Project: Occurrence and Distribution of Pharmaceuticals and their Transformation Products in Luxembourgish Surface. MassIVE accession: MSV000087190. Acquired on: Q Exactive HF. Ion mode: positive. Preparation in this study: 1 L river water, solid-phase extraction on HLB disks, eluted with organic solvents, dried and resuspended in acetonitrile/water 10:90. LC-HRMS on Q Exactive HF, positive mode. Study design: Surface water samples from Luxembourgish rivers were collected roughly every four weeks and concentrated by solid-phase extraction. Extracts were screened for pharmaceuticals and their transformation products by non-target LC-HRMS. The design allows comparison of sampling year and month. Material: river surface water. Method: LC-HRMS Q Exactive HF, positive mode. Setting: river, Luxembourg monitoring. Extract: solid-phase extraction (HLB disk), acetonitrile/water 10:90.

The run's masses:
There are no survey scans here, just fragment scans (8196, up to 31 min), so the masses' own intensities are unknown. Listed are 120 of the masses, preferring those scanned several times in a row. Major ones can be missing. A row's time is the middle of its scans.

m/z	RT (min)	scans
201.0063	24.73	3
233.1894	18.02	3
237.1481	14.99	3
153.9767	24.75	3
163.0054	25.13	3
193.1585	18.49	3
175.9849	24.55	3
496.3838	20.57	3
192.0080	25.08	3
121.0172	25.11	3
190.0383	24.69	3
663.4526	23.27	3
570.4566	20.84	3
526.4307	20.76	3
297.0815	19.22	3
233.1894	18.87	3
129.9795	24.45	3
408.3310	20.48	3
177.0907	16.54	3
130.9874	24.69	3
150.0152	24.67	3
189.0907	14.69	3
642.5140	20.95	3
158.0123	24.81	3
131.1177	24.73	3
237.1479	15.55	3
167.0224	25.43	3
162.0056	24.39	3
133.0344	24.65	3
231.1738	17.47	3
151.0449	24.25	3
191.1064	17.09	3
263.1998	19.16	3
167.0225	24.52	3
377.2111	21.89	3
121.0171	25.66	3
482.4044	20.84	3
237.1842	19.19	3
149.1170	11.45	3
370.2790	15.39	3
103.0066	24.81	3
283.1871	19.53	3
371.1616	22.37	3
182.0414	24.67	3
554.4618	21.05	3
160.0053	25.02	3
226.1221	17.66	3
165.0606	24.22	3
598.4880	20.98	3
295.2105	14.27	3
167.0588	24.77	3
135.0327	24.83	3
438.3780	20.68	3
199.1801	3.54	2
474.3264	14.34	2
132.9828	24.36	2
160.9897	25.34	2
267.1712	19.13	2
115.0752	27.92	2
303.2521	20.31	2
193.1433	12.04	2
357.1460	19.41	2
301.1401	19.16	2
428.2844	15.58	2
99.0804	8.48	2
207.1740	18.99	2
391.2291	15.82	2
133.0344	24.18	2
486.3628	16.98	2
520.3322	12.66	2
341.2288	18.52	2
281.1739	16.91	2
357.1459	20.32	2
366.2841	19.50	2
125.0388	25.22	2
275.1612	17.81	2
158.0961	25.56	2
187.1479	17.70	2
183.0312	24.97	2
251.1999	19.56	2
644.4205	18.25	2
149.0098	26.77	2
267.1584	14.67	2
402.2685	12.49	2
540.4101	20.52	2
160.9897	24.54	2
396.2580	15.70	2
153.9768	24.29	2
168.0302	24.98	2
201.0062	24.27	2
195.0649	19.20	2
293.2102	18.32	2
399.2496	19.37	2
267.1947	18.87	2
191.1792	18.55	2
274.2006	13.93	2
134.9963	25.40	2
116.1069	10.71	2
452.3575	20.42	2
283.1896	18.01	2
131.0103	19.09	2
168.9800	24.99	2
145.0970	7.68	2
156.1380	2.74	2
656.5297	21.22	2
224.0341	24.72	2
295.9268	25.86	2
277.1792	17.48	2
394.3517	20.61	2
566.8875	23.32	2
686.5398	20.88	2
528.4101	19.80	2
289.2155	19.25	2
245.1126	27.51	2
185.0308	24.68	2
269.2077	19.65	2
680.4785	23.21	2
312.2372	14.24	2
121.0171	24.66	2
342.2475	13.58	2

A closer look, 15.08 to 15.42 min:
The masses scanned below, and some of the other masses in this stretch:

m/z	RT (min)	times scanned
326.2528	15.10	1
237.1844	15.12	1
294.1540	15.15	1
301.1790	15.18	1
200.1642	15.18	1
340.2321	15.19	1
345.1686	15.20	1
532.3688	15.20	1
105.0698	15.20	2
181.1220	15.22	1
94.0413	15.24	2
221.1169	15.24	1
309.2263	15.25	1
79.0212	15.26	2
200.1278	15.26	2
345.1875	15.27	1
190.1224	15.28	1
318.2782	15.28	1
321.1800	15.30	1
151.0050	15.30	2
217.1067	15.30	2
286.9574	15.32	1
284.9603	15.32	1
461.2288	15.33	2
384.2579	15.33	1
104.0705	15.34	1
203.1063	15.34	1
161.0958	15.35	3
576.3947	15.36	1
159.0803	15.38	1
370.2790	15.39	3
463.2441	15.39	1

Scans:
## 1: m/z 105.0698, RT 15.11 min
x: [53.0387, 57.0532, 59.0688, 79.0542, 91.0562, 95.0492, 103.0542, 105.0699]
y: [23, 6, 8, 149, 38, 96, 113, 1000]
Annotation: Composition C8H9+; not identified further.

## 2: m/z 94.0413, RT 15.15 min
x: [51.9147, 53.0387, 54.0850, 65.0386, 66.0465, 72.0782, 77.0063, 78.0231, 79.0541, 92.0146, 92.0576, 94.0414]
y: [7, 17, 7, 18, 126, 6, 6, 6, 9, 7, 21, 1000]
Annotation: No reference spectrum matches. No confident formula. Precursor loses CO to 66.0465. Low-mass fragments fit 65.0386 C5H5+, 53.0387 C4H5+.

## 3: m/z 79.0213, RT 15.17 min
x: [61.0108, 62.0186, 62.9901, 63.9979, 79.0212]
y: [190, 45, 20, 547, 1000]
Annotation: Best structure, with high confidence: Dimethyl sulfoxide, C[S+](C)[O-] (C2H6OS, [M+H]+). (p = 0.90).
Peaks: m/z 61.0108 C2H5S+ (H2O lost) | m/z 79.0212 precursor
Candidates for C2H6OS [M+H]+, with the chance of each: Dimethyl sulfoxide, C[S+](C)[O-]: 90% | not listed: 10%

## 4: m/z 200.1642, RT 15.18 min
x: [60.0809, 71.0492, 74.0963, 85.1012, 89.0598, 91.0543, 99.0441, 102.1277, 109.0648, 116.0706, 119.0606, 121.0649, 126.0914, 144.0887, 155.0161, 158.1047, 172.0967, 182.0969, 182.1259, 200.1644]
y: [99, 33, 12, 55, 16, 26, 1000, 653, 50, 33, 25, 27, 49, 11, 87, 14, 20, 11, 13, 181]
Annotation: Likely formula C11H21NO2 ([M+H]+, ion C11H22NO2+). (p = 0.88).
Peaks: m/z 60.0809 C3H10N+ | m/z 85.1012 C6H13+ | m/z 99.0441 C5H7O2+ | m/z 102.1277 C6H16N+ (C5H6O2 lost) | m/z 109.0648 C7H9O+ | m/z 126.0914 C7H12NO+ (C4H10O lost) | m/z 200.1644 precursor
Candidates for C11H21NO2 [M+H]+, with the chance of each: N-hexyl-4-oxopentanamide, CCCCCCNC(=O)CCC(C)=O: 43% | not listed: 57%

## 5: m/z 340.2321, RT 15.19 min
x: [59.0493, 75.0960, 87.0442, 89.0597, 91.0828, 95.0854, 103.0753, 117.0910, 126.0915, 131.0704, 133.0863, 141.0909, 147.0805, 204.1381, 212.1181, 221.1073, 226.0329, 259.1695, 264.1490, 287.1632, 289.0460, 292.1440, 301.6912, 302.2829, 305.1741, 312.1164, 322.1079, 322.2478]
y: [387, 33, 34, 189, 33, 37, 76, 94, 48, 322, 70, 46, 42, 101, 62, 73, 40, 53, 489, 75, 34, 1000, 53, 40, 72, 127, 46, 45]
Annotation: Composition C15H34NO7+; not identified further. This scan alone may not settle the call.

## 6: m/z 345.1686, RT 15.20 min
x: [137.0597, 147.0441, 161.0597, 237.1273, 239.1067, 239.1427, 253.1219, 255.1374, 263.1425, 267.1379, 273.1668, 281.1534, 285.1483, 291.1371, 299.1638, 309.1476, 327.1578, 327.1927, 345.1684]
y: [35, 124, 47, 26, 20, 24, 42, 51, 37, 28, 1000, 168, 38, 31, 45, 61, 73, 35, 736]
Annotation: Likely formula C20H24O5 ([M+H]+, ion C20H25O5+).

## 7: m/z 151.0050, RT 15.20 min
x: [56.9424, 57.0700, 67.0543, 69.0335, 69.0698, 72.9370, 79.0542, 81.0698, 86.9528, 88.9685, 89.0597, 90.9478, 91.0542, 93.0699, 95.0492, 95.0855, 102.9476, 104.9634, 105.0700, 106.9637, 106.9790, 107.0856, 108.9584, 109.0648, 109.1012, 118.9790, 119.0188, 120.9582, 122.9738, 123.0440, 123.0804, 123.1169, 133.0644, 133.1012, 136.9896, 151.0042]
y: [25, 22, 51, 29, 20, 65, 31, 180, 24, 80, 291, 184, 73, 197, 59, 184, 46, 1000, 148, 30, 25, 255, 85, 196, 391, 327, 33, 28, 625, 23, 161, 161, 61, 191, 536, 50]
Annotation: Reads as inorganic or metal-containing ion. (p = 0.80)

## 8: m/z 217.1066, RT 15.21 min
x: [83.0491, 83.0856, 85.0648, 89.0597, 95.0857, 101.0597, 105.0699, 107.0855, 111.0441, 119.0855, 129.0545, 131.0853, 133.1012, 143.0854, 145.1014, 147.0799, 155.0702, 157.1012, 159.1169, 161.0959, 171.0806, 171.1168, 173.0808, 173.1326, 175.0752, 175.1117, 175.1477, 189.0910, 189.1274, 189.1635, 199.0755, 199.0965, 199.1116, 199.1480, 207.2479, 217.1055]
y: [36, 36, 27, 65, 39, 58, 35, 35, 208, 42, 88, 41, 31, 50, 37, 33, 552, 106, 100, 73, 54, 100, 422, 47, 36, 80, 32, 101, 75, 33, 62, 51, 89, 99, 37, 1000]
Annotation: Likely formula C10H16O5 ([M+H]+, ion C10H17O5+). (p = 0.76).
Peaks: m/z 83.0491 C5H7O+ | m/z 83.0856 C6H11+ | m/z 85.0648 C5H9O+ | m/z 89.0597 C4H9O2+ | m/z 95.0857 C7H11+ | m/z 101.0597 C5H9O2+ | m/z 105.0699 C8H9+ | m/z 107.0855 C8H11+ | m/z 111.0441 C6H7O2+ | m/z 119.0855 C9H11+ | m/z 129.0545 C6H9O3+ (C4H8O2 lost) | m/z 155.0702 C8H11O3+ (C2H6O2 lost) | m/z 173.0808 C8H13O4+ (C2H4O lost) | m/z 199.0965 C10H15O4+ (H2O lost) | m/z 217.1055 precursor

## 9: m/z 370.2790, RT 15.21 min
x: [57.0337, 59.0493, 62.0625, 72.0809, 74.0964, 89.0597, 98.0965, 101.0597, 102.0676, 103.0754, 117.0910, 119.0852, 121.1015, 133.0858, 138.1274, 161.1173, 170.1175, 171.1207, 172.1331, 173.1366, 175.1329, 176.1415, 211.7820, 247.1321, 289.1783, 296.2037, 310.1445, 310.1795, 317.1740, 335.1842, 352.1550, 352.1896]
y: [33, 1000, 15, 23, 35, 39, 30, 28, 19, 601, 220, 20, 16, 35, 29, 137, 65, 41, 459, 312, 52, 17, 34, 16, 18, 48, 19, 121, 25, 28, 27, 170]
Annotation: Composition C17H40NO7+; not identified further. (p = 0.92). Class: Organooxygen compounds. This scan alone may not settle the call.
Peaks: m/z 59.0493 C3H7O+ | m/z 103.0754 C5H11O2+ | m/z 117.0910 C6H13O2+ | m/z 161.1173 C8H17O3+ | m/z 170.1175 C9H16NO2+ | m/z 172.1331 C9H18NO2+ | m/z 175.1329 C9H19O3+

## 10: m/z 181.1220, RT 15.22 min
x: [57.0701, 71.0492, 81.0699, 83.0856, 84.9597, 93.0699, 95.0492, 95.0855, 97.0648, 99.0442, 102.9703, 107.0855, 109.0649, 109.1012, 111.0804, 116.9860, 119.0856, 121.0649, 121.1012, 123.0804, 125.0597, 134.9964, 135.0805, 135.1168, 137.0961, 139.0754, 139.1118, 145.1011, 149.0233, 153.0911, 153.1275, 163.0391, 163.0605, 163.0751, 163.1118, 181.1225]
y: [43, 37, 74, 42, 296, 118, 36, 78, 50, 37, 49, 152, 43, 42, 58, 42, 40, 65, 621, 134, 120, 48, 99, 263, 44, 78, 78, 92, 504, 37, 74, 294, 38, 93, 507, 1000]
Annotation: Likely formula C11H16O2 ([M+H]+, ion C11H17O2+). (p = 0.75).
Peaks: m/z 57.0701 C4H9+ | m/z 71.0492 C4H7O+ | m/z 81.0699 C6H9+ | m/z 83.0856 C6H11+ (C5H6O2 lost) | m/z 93.0699 C7H9+ (C4H8O2 lost) | m/z 95.0492 C6H7O+ (C5H10O lost) | m/z 95.0855 C7H11+ (C4H6O2 lost) | m/z 97.0648 C6H9O+ (C5H8O lost) | m/z 99.0442 C5H7O2+ (C6H10 lost) | m/z 107.0855 C8H11+ (C3H6O2 lost) | m/z 109.0649 C7H9O+ (C4H8O lost) | m/z 109.1012 C8H13+ (C3H4O2 lost) | m/z 111.0804 C7H11O+ (C4H6O lost) | m/z 119.0856 C9H11+ (C2H6O2 lost) | m/z 121.0649 C8H9O+ (C3H8O lost) | m/z 121.1012 C9H13+ (C2H4O2 lost) | m/z 123.0804 C8H11O+ (C3H6O lost) | m/z 125.0597 C7H9O2+ (C4H8 lost) | m/z 135.0805 C9H11O+ (C2H6O lost) | m/z 135.1168 C10H15+ (CH2O2 lost) | m/z 137.0961 C9H13O+ (C2H4O lost) | m/z 139.0754 C8H11O2+ (C3H6 lost) | m/z 139.1118 C9H15O+ (C2H2O lost) | m/z 145.1011 C11H13+ (2 H2O lost) | m/z 153.0911 C9H13O2+ (C2H4 lost) | m/z 153.1275 C10H17O+ (CO lost) | m/z 163.1118 C11H15O+ (H2O lost) | m/z 181.1225 precursor
Candidates for C11H16O2 [M+H]+, with the chance of each: Dihydroactinidiolide, CC1(C)CCCC2(C)OC(=O)C=C12: 23% | not listed: 77%

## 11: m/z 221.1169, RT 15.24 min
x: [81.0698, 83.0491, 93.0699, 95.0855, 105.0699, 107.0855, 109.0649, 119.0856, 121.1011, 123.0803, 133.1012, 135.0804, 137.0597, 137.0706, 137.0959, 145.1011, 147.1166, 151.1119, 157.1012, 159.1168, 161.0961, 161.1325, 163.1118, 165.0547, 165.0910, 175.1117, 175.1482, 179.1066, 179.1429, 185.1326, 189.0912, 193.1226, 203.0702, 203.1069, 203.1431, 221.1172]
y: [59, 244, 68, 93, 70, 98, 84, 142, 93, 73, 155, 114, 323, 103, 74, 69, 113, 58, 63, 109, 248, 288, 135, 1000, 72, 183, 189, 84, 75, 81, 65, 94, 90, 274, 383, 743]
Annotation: Likely formula C13H16O3 ([M+H]+, ion C13H17O3+). (p = 0.82).
Peaks: m/z 81.0698 C6H9+ | m/z 83.0491 C5H7O+ | m/z 93.0699 C7H9+ | m/z 95.0855 C7H11+ | m/z 105.0699 C8H9+ | m/z 107.0855 C8H11+ | m/z 109.0649 C7H9O+ | m/z 119.0856 C9H11+ | m/z 121.1011 C9H13+ | m/z 123.0803 C8H11O+ (C5H6O2 lost) | m/z 133.1012 C10H13+ (C3H4O3 lost) | m/z 135.0804 C9H11O+ (C4H6O2 lost) | m/z 137.0597 C8H9O2+ (C5H8O lost) | m/z 137.0959 C9H13O+ (C4H4O2 lost) | m/z 145.1011 C11H13+ (C2H4O3 lost) | m/z 147.1166 C11H15+ (C2H2O3 lost) | m/z 151.1119 C10H15O+ (C3H2O2 lost) | m/z 157.1012 C12H13+ (CH2O2 + H2O lost) | m/z 159.1168 C12H15+ (CH2O3 lost) | m/z 161.0961 C11H13O+ (C2H4O2 lost) | m/z 163.1118 C11H15O+ (C2H2O2 lost) | m/z 165.0547 C9H9O3+ (C4H8 lost) | m/z 165.0910 C10H13O2+ (C3H4O lost) | m/z 175.1117 C12H15O+ (CH2O2 lost) | m/z 179.1066 C11H15O2+ (C2H2O lost) | m/z 189.0912 C12H13O2+ (CH4O lost) | m/z 193.1226 C12H17O2+ (CO lost) | m/z 203.1069 C13H15O2+ (H2O lost) | m/z 221.1172 precursor

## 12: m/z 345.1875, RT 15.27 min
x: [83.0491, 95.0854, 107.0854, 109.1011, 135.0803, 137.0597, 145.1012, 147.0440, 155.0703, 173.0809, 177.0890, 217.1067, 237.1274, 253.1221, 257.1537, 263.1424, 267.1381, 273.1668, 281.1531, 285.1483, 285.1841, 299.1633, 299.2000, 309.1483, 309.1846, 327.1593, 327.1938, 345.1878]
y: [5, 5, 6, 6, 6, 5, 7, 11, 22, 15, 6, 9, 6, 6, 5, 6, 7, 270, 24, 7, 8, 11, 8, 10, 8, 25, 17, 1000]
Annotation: [M+Na]+ of C15H30O7; best candidate, uncertain: CCCCOCCOCCOCCOCCOCCC(=O)O. (p = 0.51).
Peaks: m/z 155.0703 C8H11O3+ | m/z 173.0809 C8H13O4+ | m/z 273.1668 C12H26NaO5+ (C3H4O2 lost) | m/z 345.1878 precursor
Candidates for C15H30O7 [M+Na]+, with the chance of each: CCCCOCCOCCOCCOCCOCCC(=O)O: 51% | not listed: 49%

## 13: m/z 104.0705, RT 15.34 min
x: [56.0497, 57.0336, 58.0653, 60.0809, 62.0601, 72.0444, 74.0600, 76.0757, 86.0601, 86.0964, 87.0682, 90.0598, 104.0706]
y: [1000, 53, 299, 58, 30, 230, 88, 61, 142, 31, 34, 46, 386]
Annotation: Composition C4H10NO2+; not identified further. (p = 1.00).
Peaks: m/z 56.0497 C3H6N+ (CH4O2 lost) | m/z 57.0336 C3H5O+ (CH5NO lost) | m/z 58.0653 C3H8N+ (CH2O2 lost) | m/z 60.0809 C3H10N+ (CO2 lost) | m/z 72.0444 C3H6NO+ (CH4O lost) | m/z 74.0600 C3H8NO+ (CH2O lost) | m/z 76.0757 C3H10NO+ (CO lost) | m/z 86.0601 C4H8NO+ (H2O lost) | m/z 104.0706 precursor

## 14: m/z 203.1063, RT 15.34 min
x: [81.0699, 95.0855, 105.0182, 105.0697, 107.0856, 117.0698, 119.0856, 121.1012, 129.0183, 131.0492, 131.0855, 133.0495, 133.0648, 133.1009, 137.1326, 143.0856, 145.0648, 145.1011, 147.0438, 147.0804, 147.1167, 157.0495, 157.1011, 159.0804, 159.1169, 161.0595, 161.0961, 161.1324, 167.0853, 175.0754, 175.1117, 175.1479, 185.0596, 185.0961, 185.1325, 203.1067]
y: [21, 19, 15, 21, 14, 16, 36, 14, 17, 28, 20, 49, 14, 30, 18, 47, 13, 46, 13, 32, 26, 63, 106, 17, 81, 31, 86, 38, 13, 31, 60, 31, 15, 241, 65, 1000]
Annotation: Composition C13H15O2+; not identified further. (p = 0.98).
Peaks: m/z 81.0699 C6H9+ | m/z 95.0855 C7H11+ | m/z 105.0697 C8H9+ (C5H6O2 lost) | m/z 107.0856 C8H11+ (C5H4O2 lost) | m/z 117.0698 C9H9+ (C4H6O2 lost) | m/z 119.0856 C9H11+ (C4H4O2 lost) | m/z 121.1012 C9H13+ (C4H2O2 lost) | m/z 131.0492 C9H7O+ (C4H8O lost) | m/z 131.0855 C10H11+ (C3H4O2 lost) | m/z 133.0648 C9H9O+ (C4H6O lost) | m/z 133.1009 C10H13+ (C3H2O2 lost) | m/z 143.0856 C11H11+ (C2H4O2 lost) | m/z 145.0648 C10H9O+ (C3H6O lost) | m/z 145.1011 C11H13+ (C2H2O2 lost) | m/z 147.0438 C9H7O2+ (C4H8 lost) | m/z 147.0804 C10H11O+ (C3H4O lost) | m/z 147.1167 C11H15+ (C2O2 lost) | m/z 157.1011 C12H13+ (CH2O2 lost) | m/z 159.0804 C11H11O+ (C2H4O lost) | m/z 159.1169 C12H15+ (CO2 lost) | m/z 161.0595 C10H9O2+ (C3H6 lost) | m/z 161.0961 C11H13O+ (C2H2O lost) | m/z 167.0853 C13H11+ (2 H2O lost) | m/z 175.0754 C11H11O2+ (C2H4 lost) | m/z 175.1117 C12H15O+ (CO lost) | m/z 185.0961 C13H13O+ (H2O lost) | m/z 203.1067 precursor

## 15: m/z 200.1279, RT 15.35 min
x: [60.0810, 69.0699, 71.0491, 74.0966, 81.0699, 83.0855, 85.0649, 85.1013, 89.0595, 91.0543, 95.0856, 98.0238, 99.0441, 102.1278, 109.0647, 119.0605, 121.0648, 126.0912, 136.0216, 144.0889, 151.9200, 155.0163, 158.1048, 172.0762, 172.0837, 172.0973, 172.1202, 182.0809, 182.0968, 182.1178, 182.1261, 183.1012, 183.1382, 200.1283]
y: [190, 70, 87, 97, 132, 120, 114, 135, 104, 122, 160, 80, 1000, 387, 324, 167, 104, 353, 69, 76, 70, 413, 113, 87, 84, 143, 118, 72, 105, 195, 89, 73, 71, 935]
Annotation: Composition C10H18NO3+; not identified further. (p = 0.99).
Peaks: m/z 60.0810 C3H10N+ | m/z 69.0699 C5H9+ | m/z 71.0491 C4H7O+ | m/z 74.0966 C4H12N+ | m/z 81.0699 C6H9+ | m/z 83.0855 C6H11+ | m/z 85.0649 C5H9O+ | m/z 85.1013 C6H13+ | m/z 89.0595 C4H9O2+ | m/z 91.0543 C7H7+ | m/z 95.0856 C7H11+ | m/z 98.0238 C4H4NO2+ | m/z 99.0441 C5H7O2+ | m/z 102.1278 C6H16N+ (C4H2O3 lost) | m/z 109.0647 C7H9O+ (C3H9NO2 lost) | m/z 121.0648 C8H9O+ | m/z 126.0912 C7H12NO+ (C3H6O2 lost) | m/z 172.0973 C8H14NO3+ (C2H4 lost) | m/z 182.1178 C10H16NO2+ (H2O lost) | m/z 183.1012 C10H15O3+ (NH3 lost) | m/z 200.1283 precursor

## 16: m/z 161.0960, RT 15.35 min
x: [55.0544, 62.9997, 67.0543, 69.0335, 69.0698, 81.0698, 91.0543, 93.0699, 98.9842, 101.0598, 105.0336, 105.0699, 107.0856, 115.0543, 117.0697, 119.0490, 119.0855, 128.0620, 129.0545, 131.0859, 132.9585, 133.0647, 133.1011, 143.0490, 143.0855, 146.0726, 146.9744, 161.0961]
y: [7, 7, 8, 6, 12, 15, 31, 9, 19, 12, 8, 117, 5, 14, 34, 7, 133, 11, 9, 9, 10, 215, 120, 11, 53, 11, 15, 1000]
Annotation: Composition C11H13O+; not identified further. (p = 0.99).
Peaks: m/z 69.0698 C5H9+ (C6H4O lost) | m/z 81.0698 C6H9+ (C5H4O lost) | m/z 91.0543 C7H7+ (C4H6O lost) | m/z 93.0699 C7H9+ (C4H4O lost) | m/z 105.0699 C8H9+ (C3H4O lost) | m/z 115.0543 C9H7+ (C2H6O lost) | m/z 117.0697 C9H9+ (C2H4O lost) | m/z 119.0855 C9H11+ (C2H2O lost) | m/z 131.0859 C10H11+ (CH2O lost) | m/z 133.0647 C9H9O+ (C2H4 lost) | m/z 133.1011 C10H13+ (CO lost) | m/z 143.0855 C11H11+ (H2O lost) | m/z 161.0961 precursor

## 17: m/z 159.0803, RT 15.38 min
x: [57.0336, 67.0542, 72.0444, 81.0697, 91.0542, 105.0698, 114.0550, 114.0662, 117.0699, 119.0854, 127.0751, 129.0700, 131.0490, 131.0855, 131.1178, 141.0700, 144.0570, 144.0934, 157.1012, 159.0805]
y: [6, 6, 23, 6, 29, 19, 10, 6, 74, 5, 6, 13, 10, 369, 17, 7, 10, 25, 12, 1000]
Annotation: Composition C11H11O+; not identified further. (p = 0.99).
Peaks: m/z 91.0542 C7H7+ (C4H4O lost) | m/z 105.0698 C8H9+ (C3H2O lost) | m/z 117.0699 C9H9+ (C2H2O lost) | m/z 131.0855 C10H11+ (CO lost) | m/z 159.0805 precursor

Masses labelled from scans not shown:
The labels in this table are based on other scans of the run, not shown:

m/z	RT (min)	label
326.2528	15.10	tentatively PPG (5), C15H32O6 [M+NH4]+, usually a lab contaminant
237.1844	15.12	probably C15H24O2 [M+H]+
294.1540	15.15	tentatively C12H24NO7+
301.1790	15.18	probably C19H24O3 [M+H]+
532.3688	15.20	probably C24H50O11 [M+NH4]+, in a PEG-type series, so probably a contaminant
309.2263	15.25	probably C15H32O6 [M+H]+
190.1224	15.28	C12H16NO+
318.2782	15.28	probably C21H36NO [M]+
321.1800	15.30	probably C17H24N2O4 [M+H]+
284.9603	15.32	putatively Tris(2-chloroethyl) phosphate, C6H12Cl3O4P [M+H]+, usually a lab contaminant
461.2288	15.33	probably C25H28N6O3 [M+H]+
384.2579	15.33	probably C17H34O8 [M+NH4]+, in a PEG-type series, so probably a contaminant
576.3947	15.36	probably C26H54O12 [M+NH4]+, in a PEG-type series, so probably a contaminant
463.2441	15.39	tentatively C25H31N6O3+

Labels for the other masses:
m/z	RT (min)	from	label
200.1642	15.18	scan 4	probably C11H21NO2 [M+H]+
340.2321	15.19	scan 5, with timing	probably [M+NH4]+ of the molecule that gives 345.1875 (tentatively CCCCOCCOCCOCCOCCOCCC(=O)O), usually a lab contaminant
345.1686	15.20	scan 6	probably C20H24O5 [M+H]+
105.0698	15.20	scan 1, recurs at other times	probably C8H9+ (perhaps background, or a peak's tail)
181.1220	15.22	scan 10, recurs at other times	probably C11H16O2 [M+H]+ (perhaps background, or a peak's tail)
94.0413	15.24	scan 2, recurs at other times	unlabelled (perhaps background, or a peak's tail)
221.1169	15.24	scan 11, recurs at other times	probably C13H16O3 [M+H]+ (perhaps background, or a peak's tail)
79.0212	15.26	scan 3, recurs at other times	Dimethyl sulfoxide, C2H6OS [M+H]+, usually a lab contaminant (perhaps background, or a peak's tail)
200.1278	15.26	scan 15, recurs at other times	C10H18NO3+ (perhaps background, or a peak's tail)
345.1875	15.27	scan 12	tentatively CCCCOCCOCCOCCOCCOCCC(=O)O, C15H30O7 [M+Na]+, usually a lab contaminant
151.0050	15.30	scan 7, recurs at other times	probably an inorganic or metal-containing ion (perhaps background, or a peak's tail)
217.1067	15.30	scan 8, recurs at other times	probably C10H16O5 [M+H]+ (perhaps background, or a peak's tail)
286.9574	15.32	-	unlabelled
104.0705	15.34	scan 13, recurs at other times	C4H10NO2+ (perhaps background, or a peak's tail)
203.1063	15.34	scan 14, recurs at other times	C13H15O2+ (perhaps background, or a peak's tail)
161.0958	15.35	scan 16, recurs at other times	C11H13O+ (perhaps background, or a peak's tail)
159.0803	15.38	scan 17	C11H11O+
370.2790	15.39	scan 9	probably C17H40NO7+, in a PEG-type series, so probably a contaminant

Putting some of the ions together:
- At 15.27 min, 2 masses probably come from one molecule, tentatively CCCCOCCOCCOCCOCCOCCC(=O)O (C15H30O7), usually a lab contaminant: 345.1875 [M+Na]+ and 340.2321 [M+NH4]+.